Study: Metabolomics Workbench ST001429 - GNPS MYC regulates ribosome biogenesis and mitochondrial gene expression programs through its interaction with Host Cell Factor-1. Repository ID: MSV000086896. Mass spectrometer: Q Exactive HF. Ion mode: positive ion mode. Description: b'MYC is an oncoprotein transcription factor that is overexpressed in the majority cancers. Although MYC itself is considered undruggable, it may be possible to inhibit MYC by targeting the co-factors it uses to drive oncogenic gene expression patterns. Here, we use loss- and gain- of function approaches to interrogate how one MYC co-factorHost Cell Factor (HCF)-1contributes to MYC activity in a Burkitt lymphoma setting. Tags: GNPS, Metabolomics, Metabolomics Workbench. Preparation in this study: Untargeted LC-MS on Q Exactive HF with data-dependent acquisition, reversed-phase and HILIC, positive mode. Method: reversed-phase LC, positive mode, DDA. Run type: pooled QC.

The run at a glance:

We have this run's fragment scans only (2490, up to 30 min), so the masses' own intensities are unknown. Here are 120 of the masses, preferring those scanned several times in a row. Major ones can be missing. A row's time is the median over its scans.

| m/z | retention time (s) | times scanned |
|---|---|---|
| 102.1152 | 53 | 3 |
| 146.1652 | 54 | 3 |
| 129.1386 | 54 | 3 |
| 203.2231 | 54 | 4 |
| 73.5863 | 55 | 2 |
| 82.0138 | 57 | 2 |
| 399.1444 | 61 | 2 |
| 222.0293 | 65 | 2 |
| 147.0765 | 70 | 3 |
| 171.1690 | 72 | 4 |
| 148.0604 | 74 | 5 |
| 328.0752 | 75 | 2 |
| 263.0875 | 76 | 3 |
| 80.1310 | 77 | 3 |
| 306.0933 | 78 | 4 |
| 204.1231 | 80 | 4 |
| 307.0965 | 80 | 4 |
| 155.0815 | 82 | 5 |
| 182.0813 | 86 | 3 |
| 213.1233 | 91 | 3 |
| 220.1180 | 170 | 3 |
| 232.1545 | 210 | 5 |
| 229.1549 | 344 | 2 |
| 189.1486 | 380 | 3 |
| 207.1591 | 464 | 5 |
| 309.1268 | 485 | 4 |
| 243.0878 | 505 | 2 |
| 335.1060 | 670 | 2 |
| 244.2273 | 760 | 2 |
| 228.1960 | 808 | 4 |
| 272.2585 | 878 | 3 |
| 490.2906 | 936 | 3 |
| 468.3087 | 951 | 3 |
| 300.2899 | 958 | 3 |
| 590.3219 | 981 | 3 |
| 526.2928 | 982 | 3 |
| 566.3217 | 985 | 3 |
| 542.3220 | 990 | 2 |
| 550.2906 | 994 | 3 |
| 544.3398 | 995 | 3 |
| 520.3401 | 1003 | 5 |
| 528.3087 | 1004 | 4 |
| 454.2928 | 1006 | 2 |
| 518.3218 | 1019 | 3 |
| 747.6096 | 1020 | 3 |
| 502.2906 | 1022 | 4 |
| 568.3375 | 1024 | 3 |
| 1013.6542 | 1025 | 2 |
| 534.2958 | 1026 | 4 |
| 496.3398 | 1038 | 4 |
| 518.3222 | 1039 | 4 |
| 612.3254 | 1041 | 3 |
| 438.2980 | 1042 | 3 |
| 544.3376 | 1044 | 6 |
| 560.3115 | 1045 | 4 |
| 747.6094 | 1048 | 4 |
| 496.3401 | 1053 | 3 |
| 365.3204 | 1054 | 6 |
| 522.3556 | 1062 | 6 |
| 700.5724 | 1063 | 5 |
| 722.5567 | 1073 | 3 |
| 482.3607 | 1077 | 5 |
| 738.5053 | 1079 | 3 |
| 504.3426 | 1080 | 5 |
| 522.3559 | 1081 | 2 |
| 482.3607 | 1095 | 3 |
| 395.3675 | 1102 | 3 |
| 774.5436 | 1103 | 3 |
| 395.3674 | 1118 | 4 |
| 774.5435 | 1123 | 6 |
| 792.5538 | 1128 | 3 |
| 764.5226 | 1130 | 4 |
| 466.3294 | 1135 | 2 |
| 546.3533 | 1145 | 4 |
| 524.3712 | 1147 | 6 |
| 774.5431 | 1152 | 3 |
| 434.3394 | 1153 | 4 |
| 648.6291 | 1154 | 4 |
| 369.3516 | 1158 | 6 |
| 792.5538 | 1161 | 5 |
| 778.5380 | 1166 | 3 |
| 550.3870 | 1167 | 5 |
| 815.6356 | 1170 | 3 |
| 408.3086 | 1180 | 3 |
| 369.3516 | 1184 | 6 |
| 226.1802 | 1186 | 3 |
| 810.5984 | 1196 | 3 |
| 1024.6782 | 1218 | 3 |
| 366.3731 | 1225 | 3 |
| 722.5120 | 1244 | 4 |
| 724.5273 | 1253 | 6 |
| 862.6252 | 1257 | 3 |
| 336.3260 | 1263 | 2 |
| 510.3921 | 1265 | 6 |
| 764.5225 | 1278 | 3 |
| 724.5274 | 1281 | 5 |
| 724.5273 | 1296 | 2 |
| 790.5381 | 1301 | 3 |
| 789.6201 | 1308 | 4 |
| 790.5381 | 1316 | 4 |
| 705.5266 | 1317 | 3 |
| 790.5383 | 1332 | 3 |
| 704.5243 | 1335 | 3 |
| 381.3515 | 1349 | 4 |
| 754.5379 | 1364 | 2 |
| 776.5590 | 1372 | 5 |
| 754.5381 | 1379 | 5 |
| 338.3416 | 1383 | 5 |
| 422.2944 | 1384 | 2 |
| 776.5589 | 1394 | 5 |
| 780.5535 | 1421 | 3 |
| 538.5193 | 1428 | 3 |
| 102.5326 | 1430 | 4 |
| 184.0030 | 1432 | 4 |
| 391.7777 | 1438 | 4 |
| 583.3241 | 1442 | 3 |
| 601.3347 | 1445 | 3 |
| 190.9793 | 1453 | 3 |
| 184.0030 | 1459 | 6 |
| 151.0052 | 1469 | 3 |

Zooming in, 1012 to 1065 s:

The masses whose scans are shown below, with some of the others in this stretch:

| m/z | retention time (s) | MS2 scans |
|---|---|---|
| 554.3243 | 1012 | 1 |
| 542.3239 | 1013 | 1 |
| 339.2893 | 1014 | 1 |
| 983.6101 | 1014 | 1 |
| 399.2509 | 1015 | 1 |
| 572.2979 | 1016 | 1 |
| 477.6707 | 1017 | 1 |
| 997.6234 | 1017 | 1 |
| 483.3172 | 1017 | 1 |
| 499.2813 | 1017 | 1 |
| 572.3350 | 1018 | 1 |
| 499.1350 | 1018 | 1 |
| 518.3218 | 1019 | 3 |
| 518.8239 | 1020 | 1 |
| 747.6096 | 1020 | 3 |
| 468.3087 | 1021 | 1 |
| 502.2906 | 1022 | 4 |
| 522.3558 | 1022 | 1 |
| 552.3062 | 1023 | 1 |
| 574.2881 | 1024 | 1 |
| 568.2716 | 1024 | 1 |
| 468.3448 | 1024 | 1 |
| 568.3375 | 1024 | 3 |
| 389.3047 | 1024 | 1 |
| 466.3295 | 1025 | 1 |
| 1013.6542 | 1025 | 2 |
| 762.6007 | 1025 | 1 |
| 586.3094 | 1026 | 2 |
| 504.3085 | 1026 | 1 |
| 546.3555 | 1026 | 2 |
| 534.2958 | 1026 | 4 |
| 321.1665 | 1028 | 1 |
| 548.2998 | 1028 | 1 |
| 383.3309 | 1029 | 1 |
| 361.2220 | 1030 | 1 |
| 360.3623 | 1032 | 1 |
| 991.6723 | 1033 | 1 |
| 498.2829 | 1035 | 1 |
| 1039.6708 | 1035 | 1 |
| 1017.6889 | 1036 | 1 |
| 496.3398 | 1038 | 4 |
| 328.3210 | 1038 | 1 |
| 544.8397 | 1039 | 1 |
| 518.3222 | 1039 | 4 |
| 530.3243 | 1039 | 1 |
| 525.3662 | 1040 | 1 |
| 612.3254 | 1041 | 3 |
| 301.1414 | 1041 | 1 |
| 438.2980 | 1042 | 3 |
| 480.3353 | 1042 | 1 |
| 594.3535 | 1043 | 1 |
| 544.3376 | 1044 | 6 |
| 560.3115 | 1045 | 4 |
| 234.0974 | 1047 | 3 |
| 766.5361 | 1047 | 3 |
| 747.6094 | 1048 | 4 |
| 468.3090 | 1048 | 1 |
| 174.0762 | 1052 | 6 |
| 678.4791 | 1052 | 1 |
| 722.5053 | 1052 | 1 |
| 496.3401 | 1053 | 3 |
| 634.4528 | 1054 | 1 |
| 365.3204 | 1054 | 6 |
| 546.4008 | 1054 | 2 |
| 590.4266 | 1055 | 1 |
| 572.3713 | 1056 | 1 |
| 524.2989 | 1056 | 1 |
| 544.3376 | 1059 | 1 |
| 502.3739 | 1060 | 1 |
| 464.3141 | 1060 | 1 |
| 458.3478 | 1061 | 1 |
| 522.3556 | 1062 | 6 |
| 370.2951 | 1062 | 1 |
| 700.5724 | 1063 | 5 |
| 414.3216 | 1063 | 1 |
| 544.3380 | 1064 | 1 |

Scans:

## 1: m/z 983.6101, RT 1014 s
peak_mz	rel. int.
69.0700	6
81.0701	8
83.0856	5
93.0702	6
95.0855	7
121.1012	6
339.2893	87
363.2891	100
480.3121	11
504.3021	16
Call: Fragments with one fitting formula: 121.1012 C9H13+, 95.0855 C7H11+, 93.0702 C7H9+, 81.0701 C6H9+, 69.0700 C5H9+.

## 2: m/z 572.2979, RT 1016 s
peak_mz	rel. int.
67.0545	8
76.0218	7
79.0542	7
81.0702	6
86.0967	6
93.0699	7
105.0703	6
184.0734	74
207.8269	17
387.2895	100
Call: A weak lead: LPS 22:5, C28H46NO9P, [M+H]+.
Assigned peaks:
  387.2895 C25H39O3+
  184.0734 C5H15NO4P+
  105.0703 C8H9+
  93.0699 C7H9+
  86.0967 C5H12N+
  81.0702 C6H9+
  79.0542 C6H7+
  67.0545 C5H7+

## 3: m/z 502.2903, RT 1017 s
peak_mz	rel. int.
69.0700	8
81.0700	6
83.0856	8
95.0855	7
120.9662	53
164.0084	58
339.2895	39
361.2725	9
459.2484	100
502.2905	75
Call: Likely formula C23H46NO7P ([M+Na]+, ion C23H46NNaO7P+). Class: Glycerophospholipids.
Assigned peaks:
  502.2905 C23H46NNaO7P+ precursor
  459.2484 C21H41NaO7P+ (loss of C2H5N)
  361.2725 C21H38NaO3+
  339.2895 C21H39O3+
  164.0084 C2H8NNaO4P+
  95.0855 C7H11+
  83.0856 C6H11+
  81.0700 C6H9+
  69.0700 C5H9+

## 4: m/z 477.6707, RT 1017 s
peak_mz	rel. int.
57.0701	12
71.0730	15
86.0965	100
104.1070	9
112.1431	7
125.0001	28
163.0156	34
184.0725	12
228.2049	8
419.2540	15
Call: Fragments with one fitting formula: 104.1070 C5H14NO+, 86.0965 C5H12N+, 57.0701 C4H9+.

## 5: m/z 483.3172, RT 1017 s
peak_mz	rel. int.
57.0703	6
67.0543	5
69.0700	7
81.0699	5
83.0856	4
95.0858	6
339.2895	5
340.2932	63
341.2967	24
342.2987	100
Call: Losses from the precursor: C2H8NO4P to 342.2987. Fragments with one fitting formula: 95.0858 C7H11+, 81.0699 C6H9+, 69.0700 C5H9+, 67.0543 C5H7+, 57.0703 C4H9+.

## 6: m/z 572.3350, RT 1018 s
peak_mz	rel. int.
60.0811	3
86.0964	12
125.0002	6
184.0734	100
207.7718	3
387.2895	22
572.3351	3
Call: Best ion formula, uncertain: C29H51NO8P+. Another ion of the same compound would help confirm this.
Assigned peaks:
  572.3351 C29H51NO8P+ precursor
  387.2895 C25H39O3+
  184.0734 C5H15NO4P+
  125.0002 C2H6O4P+
  86.0964 C5H12N+

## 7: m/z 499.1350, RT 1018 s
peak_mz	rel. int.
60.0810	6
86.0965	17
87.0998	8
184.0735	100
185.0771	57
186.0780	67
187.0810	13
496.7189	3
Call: Fragments with one fitting formula: 86.0965 C5H12N+, 60.0810 C3H10N+.

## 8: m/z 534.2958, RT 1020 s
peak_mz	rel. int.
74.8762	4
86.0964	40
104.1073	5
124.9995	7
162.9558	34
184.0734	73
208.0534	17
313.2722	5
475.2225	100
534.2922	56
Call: Losses from the precursor: C3H9N to 475.2225. Fragments with one fitting formula: 104.1073 C5H14NO+, 86.0964 C5H12N+.

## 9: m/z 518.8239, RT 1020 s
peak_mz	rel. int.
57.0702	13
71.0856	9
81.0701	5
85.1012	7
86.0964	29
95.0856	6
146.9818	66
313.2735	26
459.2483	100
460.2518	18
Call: Fragments with one fitting formula: 95.0856 C7H11+, 86.0964 C5H12N+, 85.1012 C6H13+, 71.0856 C5H11+, 57.0702 C4H9+. Possible markers: 86.0964 (leucine or isoleucine immonium).

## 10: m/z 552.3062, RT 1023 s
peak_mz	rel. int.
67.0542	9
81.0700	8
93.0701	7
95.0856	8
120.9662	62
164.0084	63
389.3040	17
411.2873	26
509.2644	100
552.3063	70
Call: Likely the lipid LPE 22:4 (C27H48NO7P, [M+Na]+).
Assigned peaks:
  552.3063 C27H48NNaO7P+ precursor
  509.2644 C25H43NaO7P+ (loss of C2H5N)
  411.2873 C25H40NaO3+
  389.3040 C23H42NaO3+
  164.0084 C2H8NNaO4P+
  95.0856 C7H11+
  93.0701 C7H9+
  81.0700 C6H9+
  67.0542 C5H7+

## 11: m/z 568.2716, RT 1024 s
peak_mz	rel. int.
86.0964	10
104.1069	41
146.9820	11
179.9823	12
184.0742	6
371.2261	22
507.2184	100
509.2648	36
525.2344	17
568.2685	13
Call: Fragments with one fitting formula: 104.1069 C5H14NO+, 86.0964 C5H12N+. Possible markers: 104.1069 (choline).

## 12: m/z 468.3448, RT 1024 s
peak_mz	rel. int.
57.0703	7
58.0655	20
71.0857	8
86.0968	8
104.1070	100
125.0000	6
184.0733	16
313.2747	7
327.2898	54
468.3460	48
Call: Likely the lipid LPC O-15:0 (C23H50NO6P, [M+H]+).
Assigned peaks:
  468.3460 C23H51NO6P+ precursor
  327.2898 C20H39O3+
  313.2747 C19H37O3+
  184.0733 C5H15NO4P+
  125.0000 C2H6O4P+
  104.1070 C5H14NO+
  86.0968 C5H12N+
  71.0857 C5H11+
  58.0655 C3H8N+
  57.0703 C4H9+

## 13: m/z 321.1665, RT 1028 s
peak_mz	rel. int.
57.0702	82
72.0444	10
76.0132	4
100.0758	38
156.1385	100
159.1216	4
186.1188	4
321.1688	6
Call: Formula candidates: C14H29N2O2S2+ 0.71. Top candidate: [M+H]+ of C14H28N2O2S2. Under C14H29N2O2S2+: fragment formulas: 156.1385 C9H18NO+, 100.0758 C5H10NO+, 72.0444 C3H6NO+, 57.0702 C4H9+.

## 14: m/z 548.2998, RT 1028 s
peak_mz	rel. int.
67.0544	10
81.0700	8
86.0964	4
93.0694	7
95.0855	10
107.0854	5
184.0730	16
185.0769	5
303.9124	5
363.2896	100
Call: Likely the lipid LPS 20:3 (C26H46NO9P, [M+H]+).
Assigned peaks:
  363.2896 C23H39O3+
  184.0730 C5H15NO4P+
  107.0854 C8H11+
  95.0855 C7H11+
  93.0694 C7H9+
  86.0964 C5H12N+
  81.0700 C6H9+
  67.0544 C5H7+

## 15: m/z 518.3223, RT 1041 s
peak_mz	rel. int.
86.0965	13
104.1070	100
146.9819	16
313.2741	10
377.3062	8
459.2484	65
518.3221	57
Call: LPC 16:0, C24H50NO7P, [M+Na]+ (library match).
Assigned peaks:
  518.3221 C24H50NNaO7P+ precursor
  459.2484 C21H41NaO7P+ (loss of C3H9N)
  313.2741 C19H37O3+
  146.9819 C2H5NaO4P+
  104.1070 C5H14NO+
  86.0965 C5H12N+

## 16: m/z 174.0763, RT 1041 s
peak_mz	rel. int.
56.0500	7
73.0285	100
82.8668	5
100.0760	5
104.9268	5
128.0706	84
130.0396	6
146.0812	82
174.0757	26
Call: Composition C7H12NO4+; not identified further.
Assigned peaks:
  174.0757 C7H12NO4+ precursor
  146.0812 C6H12NO3+ (loss of CO)
  128.0706 C6H10NO2+ (loss of CH2O2)
  100.0760 C5H10NO+ (loss of C2H2O3)
  73.0285 C3H5O2+
  56.0500 C3H6N+

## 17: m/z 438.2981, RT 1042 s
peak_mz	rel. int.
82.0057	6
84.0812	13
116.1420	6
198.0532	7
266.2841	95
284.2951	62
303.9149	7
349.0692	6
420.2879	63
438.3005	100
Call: Level 3: C21H44NO6P | [M+H]+ | LPE O-16:1 or isomer. (ether lysophosphatidylethanolamine).
Assigned peaks:
  438.3005 C21H45NO6P+ precursor
  420.2879 C21H43NO5P+ (loss of H2O)
  284.2951 C18H38NO+
  266.2841 C18H36N+
  198.0532 C5H13NO5P+
  84.0812 C5H10N+

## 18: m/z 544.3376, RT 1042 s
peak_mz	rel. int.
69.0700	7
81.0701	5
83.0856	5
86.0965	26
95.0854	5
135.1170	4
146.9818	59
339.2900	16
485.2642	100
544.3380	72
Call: Composition C26H52NNaO7P+; not identified further. Class: Glycerophospholipids.
Assigned peaks:
  544.3380 C26H52NNaO7P+ precursor
  485.2642 C23H43NaO7P+ (loss of C3H9N)
  339.2900 C21H39O3+
  146.9818 C2H5NaO4P+
  95.0854 C7H11+
  86.0965 C5H12N+
  83.0856 C6H11+
  81.0701 C6H9+
  69.0700 C5H9+

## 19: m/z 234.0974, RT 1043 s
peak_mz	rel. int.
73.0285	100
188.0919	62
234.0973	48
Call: Composition C9H16NO6+; not identified further. Class: Carboxylic acids and derivatives.
Ranked candidates for C9H15NO6 [M+H]+:
  2-[bis(2-formyloxyethyl)amino]ethyl formate, O=COCCN(CCOC=O)CCOC=O, p=0.42
  3-[bis(2-formyloxyethyl)amino]propanoic acid, O=COCCN(CCOC=O)CCC(=O)O, p=0.05
  3-[bis(2-carboxyethyl)amino]propanoic acid, O=C(O)CCN(CCC(=O)O)CCC(=O)O, p=0.04
  not listed, p=0.49
Assigned peaks:
  234.0973 C9H16NO6+ precursor
  188.0919 C8H14NO4+ (loss of CH2O2)
  73.0285 C3H5O2+

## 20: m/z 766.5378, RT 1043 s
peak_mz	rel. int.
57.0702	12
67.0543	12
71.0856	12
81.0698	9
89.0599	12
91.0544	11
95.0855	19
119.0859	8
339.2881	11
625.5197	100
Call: Level 3: PE 38:5 | C43H76NO8P | [M+H]+.
Assigned peaks:
  625.5197 C41H69O4+
  119.0859 C9H11+
  95.0855 C7H11+
  91.0544 C7H7+
  81.0698 C6H9+
  71.0856 C5H11+
  67.0543 C5H7+
  57.0702 C4H9+

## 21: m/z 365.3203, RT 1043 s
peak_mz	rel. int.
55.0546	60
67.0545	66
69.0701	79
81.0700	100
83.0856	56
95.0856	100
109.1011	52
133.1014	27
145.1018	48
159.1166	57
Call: Composition C27H41+; not identified further. Class: Steroids and steroid derivatives.
Ranked candidates for C27H44O2 [M+H-2H2O]+:
  CC(C)=CCCC(C)C1CCC2C3C(O)C=C4CC(O)CCC4(C)C3CCC12C, p=0.09
  cholesta-5,7-dien-3beta,25-diol, CC(CCCC(C)(C)O)C1CCC2C3=CC=C4CC(O)CCC4(C)C3CCC21C, p=0.04
  not listed, p=0.87
Assigned peaks:
  159.1166 C12H15+
  145.1018 C11H13+
  133.1014 C10H13+
  109.1011 C8H13+
  95.0856 C7H11+
  83.0856 C6H11+
  81.0700 C6H9+
  69.0701 C5H9+
  67.0545 C5H7+
  55.0546 C4H7+

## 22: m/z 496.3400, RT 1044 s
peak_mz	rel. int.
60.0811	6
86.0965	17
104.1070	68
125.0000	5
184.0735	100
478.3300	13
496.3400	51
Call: Appears at about the same time as scan 15, and the two masses fit one molecule, C24H50NO7P, as [M+Na]+ there and [M+H]+ here. Fragments are those of a lysophosphatidylcholine. Mass fits LPC 16:0, C24H50NO7P, as [M+H]+.
Assigned peaks:
  496.3400 C24H51NO7P+ precursor
  478.3300 C24H49NO6P+ (loss of H2O)
  184.0735 C5H15NO4P+
  125.0000 C2H6O4P+
  104.1070 C5H14NO+
  86.0965 C5H12N+
  60.0811 C3H10N+

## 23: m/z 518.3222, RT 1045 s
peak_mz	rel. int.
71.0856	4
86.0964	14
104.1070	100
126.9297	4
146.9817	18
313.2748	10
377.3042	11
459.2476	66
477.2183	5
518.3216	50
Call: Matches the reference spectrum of LPC 16:0: C24H50NO7P, ion [M+Na]+. The spectrum gives chain length, not branching or attachment site.
Assigned peaks:
  518.3216 C24H50NNaO7P+ precursor
  459.2476 C21H41NaO7P+ (loss of C3H9N)
  313.2748 C19H37O3+
  146.9817 C2H5NaO4P+
  104.1070 C5H14NO+
  86.0964 C5H12N+

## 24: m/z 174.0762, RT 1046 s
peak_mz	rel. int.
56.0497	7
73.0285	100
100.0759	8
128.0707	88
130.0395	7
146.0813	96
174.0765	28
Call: Composition C7H12NO4+; not identified further.
Assigned peaks:
  174.0765 C7H12NO4+ precursor
  146.0813 C6H12NO3+ (loss of CO)
  128.0707 C6H10NO2+ (loss of CH2O2)
  100.0759 C5H10NO+ (loss of C2H2O3)
  73.0285 C3H5O2+
  56.0497 C3H6N+

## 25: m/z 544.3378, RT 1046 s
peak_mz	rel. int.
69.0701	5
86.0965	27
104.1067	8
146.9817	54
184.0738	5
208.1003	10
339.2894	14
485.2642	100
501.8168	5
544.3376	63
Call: Likely formula C26H52NO7P ([M+Na]+, ion C26H52NNaO7P+). Class: Glycerophospholipids.
Assigned peaks:
  544.3376 C26H52NNaO7P+ precursor
  485.2642 C23H43NaO7P+ (loss of C3H9N)
  339.2894 C21H39O3+
  146.9817 C2H5NaO4P+
  104.1067 C5H14NO+
  86.0965 C5H12N+
  69.0701 C5H9+

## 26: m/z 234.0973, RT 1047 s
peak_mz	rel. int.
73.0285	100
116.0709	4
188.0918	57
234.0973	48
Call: Composition C9H16NO6+; not identified further. Class: Carboxylic acids and derivatives.
Ranked candidates for C9H15NO6 [M+H]+:
  2-[bis(2-formyloxyethyl)amino]ethyl formate, O=COCCN(CCOC=O)CCOC=O, p=0.42
  3-[bis(2-formyloxyethyl)amino]propanoic acid, O=COCCN(CCOC=O)CCC(=O)O, p=0.05
  3-[bis(2-carboxyethyl)amino]propanoic acid, O=C(O)CCN(CCC(=O)O)CCC(=O)O, p=0.04
  not listed, p=0.49
Assigned peaks:
  234.0973 C9H16NO6+ precursor
  188.0918 C8H14NO4+ (loss of CH2O2)
  73.0285 C3H5O2+

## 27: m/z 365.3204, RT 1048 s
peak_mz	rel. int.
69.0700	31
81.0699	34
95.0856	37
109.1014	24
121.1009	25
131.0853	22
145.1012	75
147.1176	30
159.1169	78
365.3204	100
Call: Composition C27H41+; not identified further. Class: Steroids and steroid derivatives.
Ranked candidates for C27H44O2 [M+H-2H2O]+:
  CC(C)=CCCC(C)C1CCC2C3C(O)C=C4CC(O)CCC4(C)C3CCC12C, p=0.09
  cholesta-5,7-dien-3beta,25-diol, CC(CCCC(C)(C)O)C1CCC2C3=CC=C4CC(O)CCC4(C)C3CCC21C, p=0.04
  not listed, p=0.87
Assigned peaks:
  365.3204 C27H41+ precursor
  159.1169 C12H15+
  147.1176 C11H15+
  145.1012 C11H13+
  131.0853 C10H11+
  121.1009 C9H13+
  109.1014 C8H13+
  95.0856 C7H11+
  81.0699 C6H9+
  69.0700 C5H9+

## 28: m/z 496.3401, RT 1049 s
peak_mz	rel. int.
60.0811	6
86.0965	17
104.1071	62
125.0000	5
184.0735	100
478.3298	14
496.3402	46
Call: Fragments are those of a lysophosphatidylcholine. Mass fits LPC 16:0, C24H50NO7P, as [M+H]+. Branching and the place of the chain on the backbone are not determined.
Assigned peaks:
  496.3402 C24H51NO7P+ precursor
  478.3298 C24H49NO6P+ (loss of H2O)
  184.0735 C5H15NO4P+
  125.0000 C2H6O4P+
  104.1071 C5H14NO+
  86.0965 C5H12N+
  60.0811 C3H10N+

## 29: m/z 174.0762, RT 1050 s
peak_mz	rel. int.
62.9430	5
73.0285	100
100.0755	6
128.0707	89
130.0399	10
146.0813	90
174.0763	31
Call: Composition C7H12NO4+; not identified further.
Assigned peaks:
  174.0763 C7H12NO4+ precursor
  146.0813 C6H12NO3+ (loss of CO)
  128.0707 C6H10NO2+ (loss of CH2O2)
  100.0755 C5H10NO+ (loss of C2H2O3)
  73.0285 C3H5O2+

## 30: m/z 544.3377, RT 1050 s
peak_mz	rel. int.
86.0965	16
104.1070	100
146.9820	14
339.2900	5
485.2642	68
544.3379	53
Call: C26H52NO7P, seen as [M+Na]+: LPC 18:1.
Assigned peaks:
  544.3379 C26H52NNaO7P+ precursor
  485.2642 C23H43NaO7P+ (loss of C3H9N)
  339.2900 C21H39O3+
  146.9820 C2H5NaO4P+
  104.1070 C5H14NO+
  86.0965 C5H12N+

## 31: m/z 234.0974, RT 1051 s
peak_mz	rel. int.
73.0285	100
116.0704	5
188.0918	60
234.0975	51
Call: Composition C9H16NO6+; not identified further. Class: Carboxylic acids and derivatives.
Ranked candidates for C9H15NO6 [M+H]+:
  2-[bis(2-formyloxyethyl)amino]ethyl formate, O=COCCN(CCOC=O)CCOC=O, p=0.42
  3-[bis(2-formyloxyethyl)amino]propanoic acid, O=COCCN(CCOC=O)CCC(=O)O, p=0.05
  3-[bis(2-carboxyethyl)amino]propanoic acid, O=C(O)CCN(CCC(=O)O)CCC(=O)O, p=0.04
  not listed, p=0.49
Assigned peaks:
  234.0975 C9H16NO6+ precursor
  188.0918 C8H14NO4+ (loss of CH2O2)
  116.0704 C5H10NO2+
  73.0285 C3H5O2+

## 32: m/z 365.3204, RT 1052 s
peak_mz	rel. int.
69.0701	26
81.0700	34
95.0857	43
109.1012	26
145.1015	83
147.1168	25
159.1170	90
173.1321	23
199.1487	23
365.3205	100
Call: Composition C27H41+; not identified further. Class: Steroids and steroid derivatives.
Ranked candidates for C27H44O2 [M+H-2H2O]+:
  CC(C)=CCCC(C)C1CCC2C3C(O)C=C4CC(O)CCC4(C)C3CCC12C, p=0.09
  cholesta-5,7-dien-3beta,25-diol, CC(CCCC(C)(C)O)C1CCC2C3=CC=C4CC(O)CCC4(C)C3CCC21C, p=0.04
  not listed, p=0.87
Assigned peaks:
  365.3205 C27H41+ precursor
  199.1487 C15H19+
  173.1321 C13H17+
  159.1170 C12H15+
  147.1168 C11H15+
  145.1015 C11H13+
  109.1012 C8H13+
  95.0857 C7H11+
  81.0700 C6H9+
  69.0701 C5H9+

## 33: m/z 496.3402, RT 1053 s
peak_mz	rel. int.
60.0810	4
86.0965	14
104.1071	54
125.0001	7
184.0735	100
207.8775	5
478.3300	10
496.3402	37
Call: Level 3: LPC 16:0 | C24H50NO7P | [M+H]+.
Assigned peaks:
  496.3402 C24H51NO7P+ precursor
  478.3300 C24H49NO6P+ (loss of H2O)
  184.0735 C5H15NO4P+
  125.0001 C2H6O4P+
  104.1071 C5H14NO+
  86.0965 C5H12N+

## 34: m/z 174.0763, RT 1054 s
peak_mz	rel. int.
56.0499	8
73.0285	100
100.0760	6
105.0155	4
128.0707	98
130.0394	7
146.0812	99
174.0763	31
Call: Composition C7H12NO4+; not identified further.
Assigned peaks:
  174.0763 C7H12NO4+ precursor
  146.0812 C6H12NO3+ (loss of CO)
  128.0707 C6H10NO2+ (loss of CH2O2)
  100.0760 C5H10NO+ (loss of C2H2O3)
  73.0285 C3H5O2+
  56.0499 C3H6N+

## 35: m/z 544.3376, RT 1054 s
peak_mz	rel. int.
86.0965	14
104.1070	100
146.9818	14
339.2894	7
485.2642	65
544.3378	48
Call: C26H52NO7P, seen as [M+Na]+: LPC 18:1.
Assigned peaks:
  544.3378 C26H52NNaO7P+ precursor
  485.2642 C23H43NaO7P+ (loss of C3H9N)
  339.2894 C21H39O3+
  146.9818 C2H5NaO4P+
  104.1070 C5H14NO+
  86.0965 C5H12N+

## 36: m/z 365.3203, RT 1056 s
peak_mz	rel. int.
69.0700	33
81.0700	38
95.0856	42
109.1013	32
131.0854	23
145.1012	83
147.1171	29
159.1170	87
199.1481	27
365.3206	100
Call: Composition C27H41+; not identified further.
Ranked candidates for C27H44O2 [M+H-2H2O]+:
  CC(C)=CCCC(C)C1CCC2C3C(O)C=C4CC(O)CCC4(C)C3CCC12C, p=0.09
  cholesta-5,7-dien-3beta,25-diol, CC(CCCC(C)(C)O)C1CCC2C3=CC=C4CC(O)CCC4(C)C3CCC21C, p=0.04
  not listed, p=0.87
Assigned peaks:
  365.3206 C27H41+ precursor
  199.1481 C15H19+
  159.1170 C12H15+
  147.1171 C11H15+
  145.1012 C11H13+
  131.0854 C10H11+
  109.1013 C8H13+
  95.0856 C7H11+
  81.0700 C6H9+
  69.0700 C5H9+

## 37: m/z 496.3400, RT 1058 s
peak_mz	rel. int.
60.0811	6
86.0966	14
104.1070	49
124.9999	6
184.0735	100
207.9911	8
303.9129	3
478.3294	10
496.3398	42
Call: Level 3: LPC 16:0 | C24H50NO7P | [M+H]+.
Assigned peaks:
  496.3398 C24H51NO7P+ precursor
  478.3294 C24H49NO6P+ (loss of H2O)
  184.0735 C5H15NO4P+
  124.9999 C2H6O4P+
  104.1070 C5H14NO+
  86.0966 C5H12N+
  60.0811 C3H10N+

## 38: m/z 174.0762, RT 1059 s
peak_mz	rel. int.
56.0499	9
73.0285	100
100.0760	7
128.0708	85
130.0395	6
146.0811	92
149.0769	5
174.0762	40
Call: Composition C7H12NO4+; not identified further.
Assigned peaks:
  174.0762 C7H12NO4+ precursor
  146.0811 C6H12NO3+ (loss of CO)
  128.0708 C6H10NO2+ (loss of CH2O2)
  100.0760 C5H10NO+ (loss of C2H2O3)
  73.0285 C3H5O2+
  56.0499 C3H6N+

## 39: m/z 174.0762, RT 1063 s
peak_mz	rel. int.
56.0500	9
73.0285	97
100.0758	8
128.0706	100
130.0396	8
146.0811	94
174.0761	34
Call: Composition C7H12NO4+; not identified further.
Assigned peaks:
  174.0761 C7H12NO4+ precursor
  146.0811 C6H12NO3+ (loss of CO)
  128.0706 C6H10NO2+ (loss of CH2O2)
  100.0758 C5H10NO+ (loss of C2H2O3)
  73.0285 C3H5O2+
  56.0500 C3H6N+

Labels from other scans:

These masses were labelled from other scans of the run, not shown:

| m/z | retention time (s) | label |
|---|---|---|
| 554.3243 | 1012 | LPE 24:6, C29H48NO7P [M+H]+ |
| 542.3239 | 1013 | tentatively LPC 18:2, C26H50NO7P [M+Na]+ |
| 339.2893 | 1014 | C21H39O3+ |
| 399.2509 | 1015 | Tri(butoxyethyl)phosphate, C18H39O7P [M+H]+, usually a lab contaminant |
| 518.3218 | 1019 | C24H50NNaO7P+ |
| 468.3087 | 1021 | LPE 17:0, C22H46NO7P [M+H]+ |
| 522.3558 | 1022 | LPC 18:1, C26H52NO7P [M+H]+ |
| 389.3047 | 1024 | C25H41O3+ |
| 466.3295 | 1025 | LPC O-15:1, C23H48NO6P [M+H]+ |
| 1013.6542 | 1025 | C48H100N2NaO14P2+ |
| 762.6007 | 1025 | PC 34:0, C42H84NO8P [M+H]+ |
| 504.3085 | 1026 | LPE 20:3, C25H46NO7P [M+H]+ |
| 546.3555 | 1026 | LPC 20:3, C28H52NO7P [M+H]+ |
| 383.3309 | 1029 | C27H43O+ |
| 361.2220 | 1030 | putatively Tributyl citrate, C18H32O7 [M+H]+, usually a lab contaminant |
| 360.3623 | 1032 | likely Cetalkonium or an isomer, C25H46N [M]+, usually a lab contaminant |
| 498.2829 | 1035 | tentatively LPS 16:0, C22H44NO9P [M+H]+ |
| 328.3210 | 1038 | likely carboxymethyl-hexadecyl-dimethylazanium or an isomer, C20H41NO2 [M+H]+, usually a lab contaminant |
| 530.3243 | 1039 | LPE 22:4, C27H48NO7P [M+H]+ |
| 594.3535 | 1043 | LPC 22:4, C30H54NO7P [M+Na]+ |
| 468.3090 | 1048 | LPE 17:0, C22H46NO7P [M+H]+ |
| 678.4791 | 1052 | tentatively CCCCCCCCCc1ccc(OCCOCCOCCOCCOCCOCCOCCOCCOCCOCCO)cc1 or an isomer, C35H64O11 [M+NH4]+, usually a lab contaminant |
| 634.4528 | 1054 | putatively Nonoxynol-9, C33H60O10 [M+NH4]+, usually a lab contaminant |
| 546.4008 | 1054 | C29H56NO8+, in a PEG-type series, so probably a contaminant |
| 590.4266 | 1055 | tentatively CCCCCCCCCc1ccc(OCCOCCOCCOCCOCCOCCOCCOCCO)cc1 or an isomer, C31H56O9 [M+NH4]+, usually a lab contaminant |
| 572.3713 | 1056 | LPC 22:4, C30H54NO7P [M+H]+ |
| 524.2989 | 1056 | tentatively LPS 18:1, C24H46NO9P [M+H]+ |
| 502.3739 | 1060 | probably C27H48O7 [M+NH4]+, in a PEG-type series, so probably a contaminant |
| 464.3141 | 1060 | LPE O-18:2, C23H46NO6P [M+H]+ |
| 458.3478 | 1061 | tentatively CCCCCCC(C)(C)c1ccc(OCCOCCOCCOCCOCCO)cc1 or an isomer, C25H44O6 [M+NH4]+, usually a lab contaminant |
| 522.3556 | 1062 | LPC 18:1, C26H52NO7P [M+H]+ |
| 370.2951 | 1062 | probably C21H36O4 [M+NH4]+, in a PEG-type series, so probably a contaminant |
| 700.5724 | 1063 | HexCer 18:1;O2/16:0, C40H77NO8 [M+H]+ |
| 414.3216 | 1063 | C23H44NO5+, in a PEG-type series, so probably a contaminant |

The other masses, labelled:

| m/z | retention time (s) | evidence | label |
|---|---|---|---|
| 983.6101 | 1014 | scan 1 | unknown |
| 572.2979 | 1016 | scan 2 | tentatively LPS 22:5, C28H46NO9P [M+H]+ |
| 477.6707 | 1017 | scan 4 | unknown |
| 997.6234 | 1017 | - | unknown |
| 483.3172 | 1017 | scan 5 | unknown |
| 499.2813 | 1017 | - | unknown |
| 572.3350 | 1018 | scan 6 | tentatively C29H51NO8P+ |
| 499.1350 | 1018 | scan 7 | unknown |
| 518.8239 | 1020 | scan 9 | unknown |
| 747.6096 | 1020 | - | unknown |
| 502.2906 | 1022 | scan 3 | probably C23H46NO7P [M+Na]+ |
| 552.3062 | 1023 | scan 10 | likely LPE 22:4, C27H48NO7P [M+Na]+ |
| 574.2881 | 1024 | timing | probably [M+2Na-H]+ of the molecule that gives 552.3062 (likely LPE 22:4) |
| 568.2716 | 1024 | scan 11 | unknown |
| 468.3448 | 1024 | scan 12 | likely LPC O-15:0, C23H50NO6P [M+H]+ |
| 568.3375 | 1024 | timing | probably [M+Na]+ of the molecule that gives 546.3555 (LPC 20:3) |
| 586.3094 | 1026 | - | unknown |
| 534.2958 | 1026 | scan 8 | unknown |
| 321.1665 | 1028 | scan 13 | unknown |
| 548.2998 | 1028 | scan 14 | likely LPS 20:3, C26H46NO9P [M+H]+ |
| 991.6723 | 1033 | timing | probably [2M+H]+ of the molecule that gives 496.3398 (LPC 16:0) |
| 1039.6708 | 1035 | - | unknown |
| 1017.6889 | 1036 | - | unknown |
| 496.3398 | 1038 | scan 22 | LPC 16:0, C24H50NO7P [M+H]+ |
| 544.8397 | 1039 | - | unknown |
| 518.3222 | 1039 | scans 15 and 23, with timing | probably [M+Na]+ of the molecule that gives 496.3398 (LPC 16:0) |
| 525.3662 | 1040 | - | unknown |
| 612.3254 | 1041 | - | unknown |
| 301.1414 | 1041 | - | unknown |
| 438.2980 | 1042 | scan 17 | tentatively LPE O-16:1 or an isomer, C21H44NO6P [M+H]+ |
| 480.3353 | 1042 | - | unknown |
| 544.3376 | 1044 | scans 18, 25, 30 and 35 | putatively LPC 18:1, C26H52NO7P [M+Na]+ |
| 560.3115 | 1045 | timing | probably [M+K]+ of the molecule that gives 544.3376 (putatively LPC 18:1) |
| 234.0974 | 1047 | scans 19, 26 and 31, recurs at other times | C9H16NO6+ (perhaps background, or a peak's tail) |
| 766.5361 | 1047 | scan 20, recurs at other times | PE 38:5, C43H76NO8P [M+H]+ (perhaps background, or a peak's tail) |
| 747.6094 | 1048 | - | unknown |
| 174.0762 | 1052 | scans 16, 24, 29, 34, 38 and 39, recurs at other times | C7H12NO4+ (perhaps background, or a peak's tail) |
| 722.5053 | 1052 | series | probably a PEG-type polymer or detergent, in a series with steps of C2H4O |
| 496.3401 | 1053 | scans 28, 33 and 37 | LPC 16:0, C24H50NO7P [M+H]+ |
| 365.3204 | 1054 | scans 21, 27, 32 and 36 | C27H41+ |
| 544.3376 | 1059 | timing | probably [M+Na]+ of the molecule that gives 522.3556 (LPC 18:1) |
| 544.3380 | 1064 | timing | probably [M+Na]+ of the molecule that gives 522.3556 (LPC 18:1) |

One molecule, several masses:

- At 1023 s, 2 masses probably come from one molecule, likely LPE 22:4 (C27H48NO7P): 552.3062 [M+Na]+ and 574.2881 [M+2Na-H]+.
- At 1026 s, 2 masses probably come from one molecule, LPC 20:3 (C28H52NO7P): 546.3555 [M+H]+ and 568.3375 [M+Na]+.
- At 1038 s, 3 masses probably come from one molecule, LPC 16:0 (C24H50NO7P): 496.3398 [M+H]+, 518.3222 [M+Na]+ and 991.6723 [2M+H]+.
- At 1044 s, 2 masses probably come from one molecule, putatively LPC 18:1 (C26H52NO7P): 544.3376 [M+Na]+ and 560.3115 [M+K]+.
- At 1062 s, 3 masses probably come from one molecule, LPC 18:1 (C26H52NO7P): 522.3556 [M+H]+, 544.3376 [M+Na]+ and 544.3380 [M+Na]+.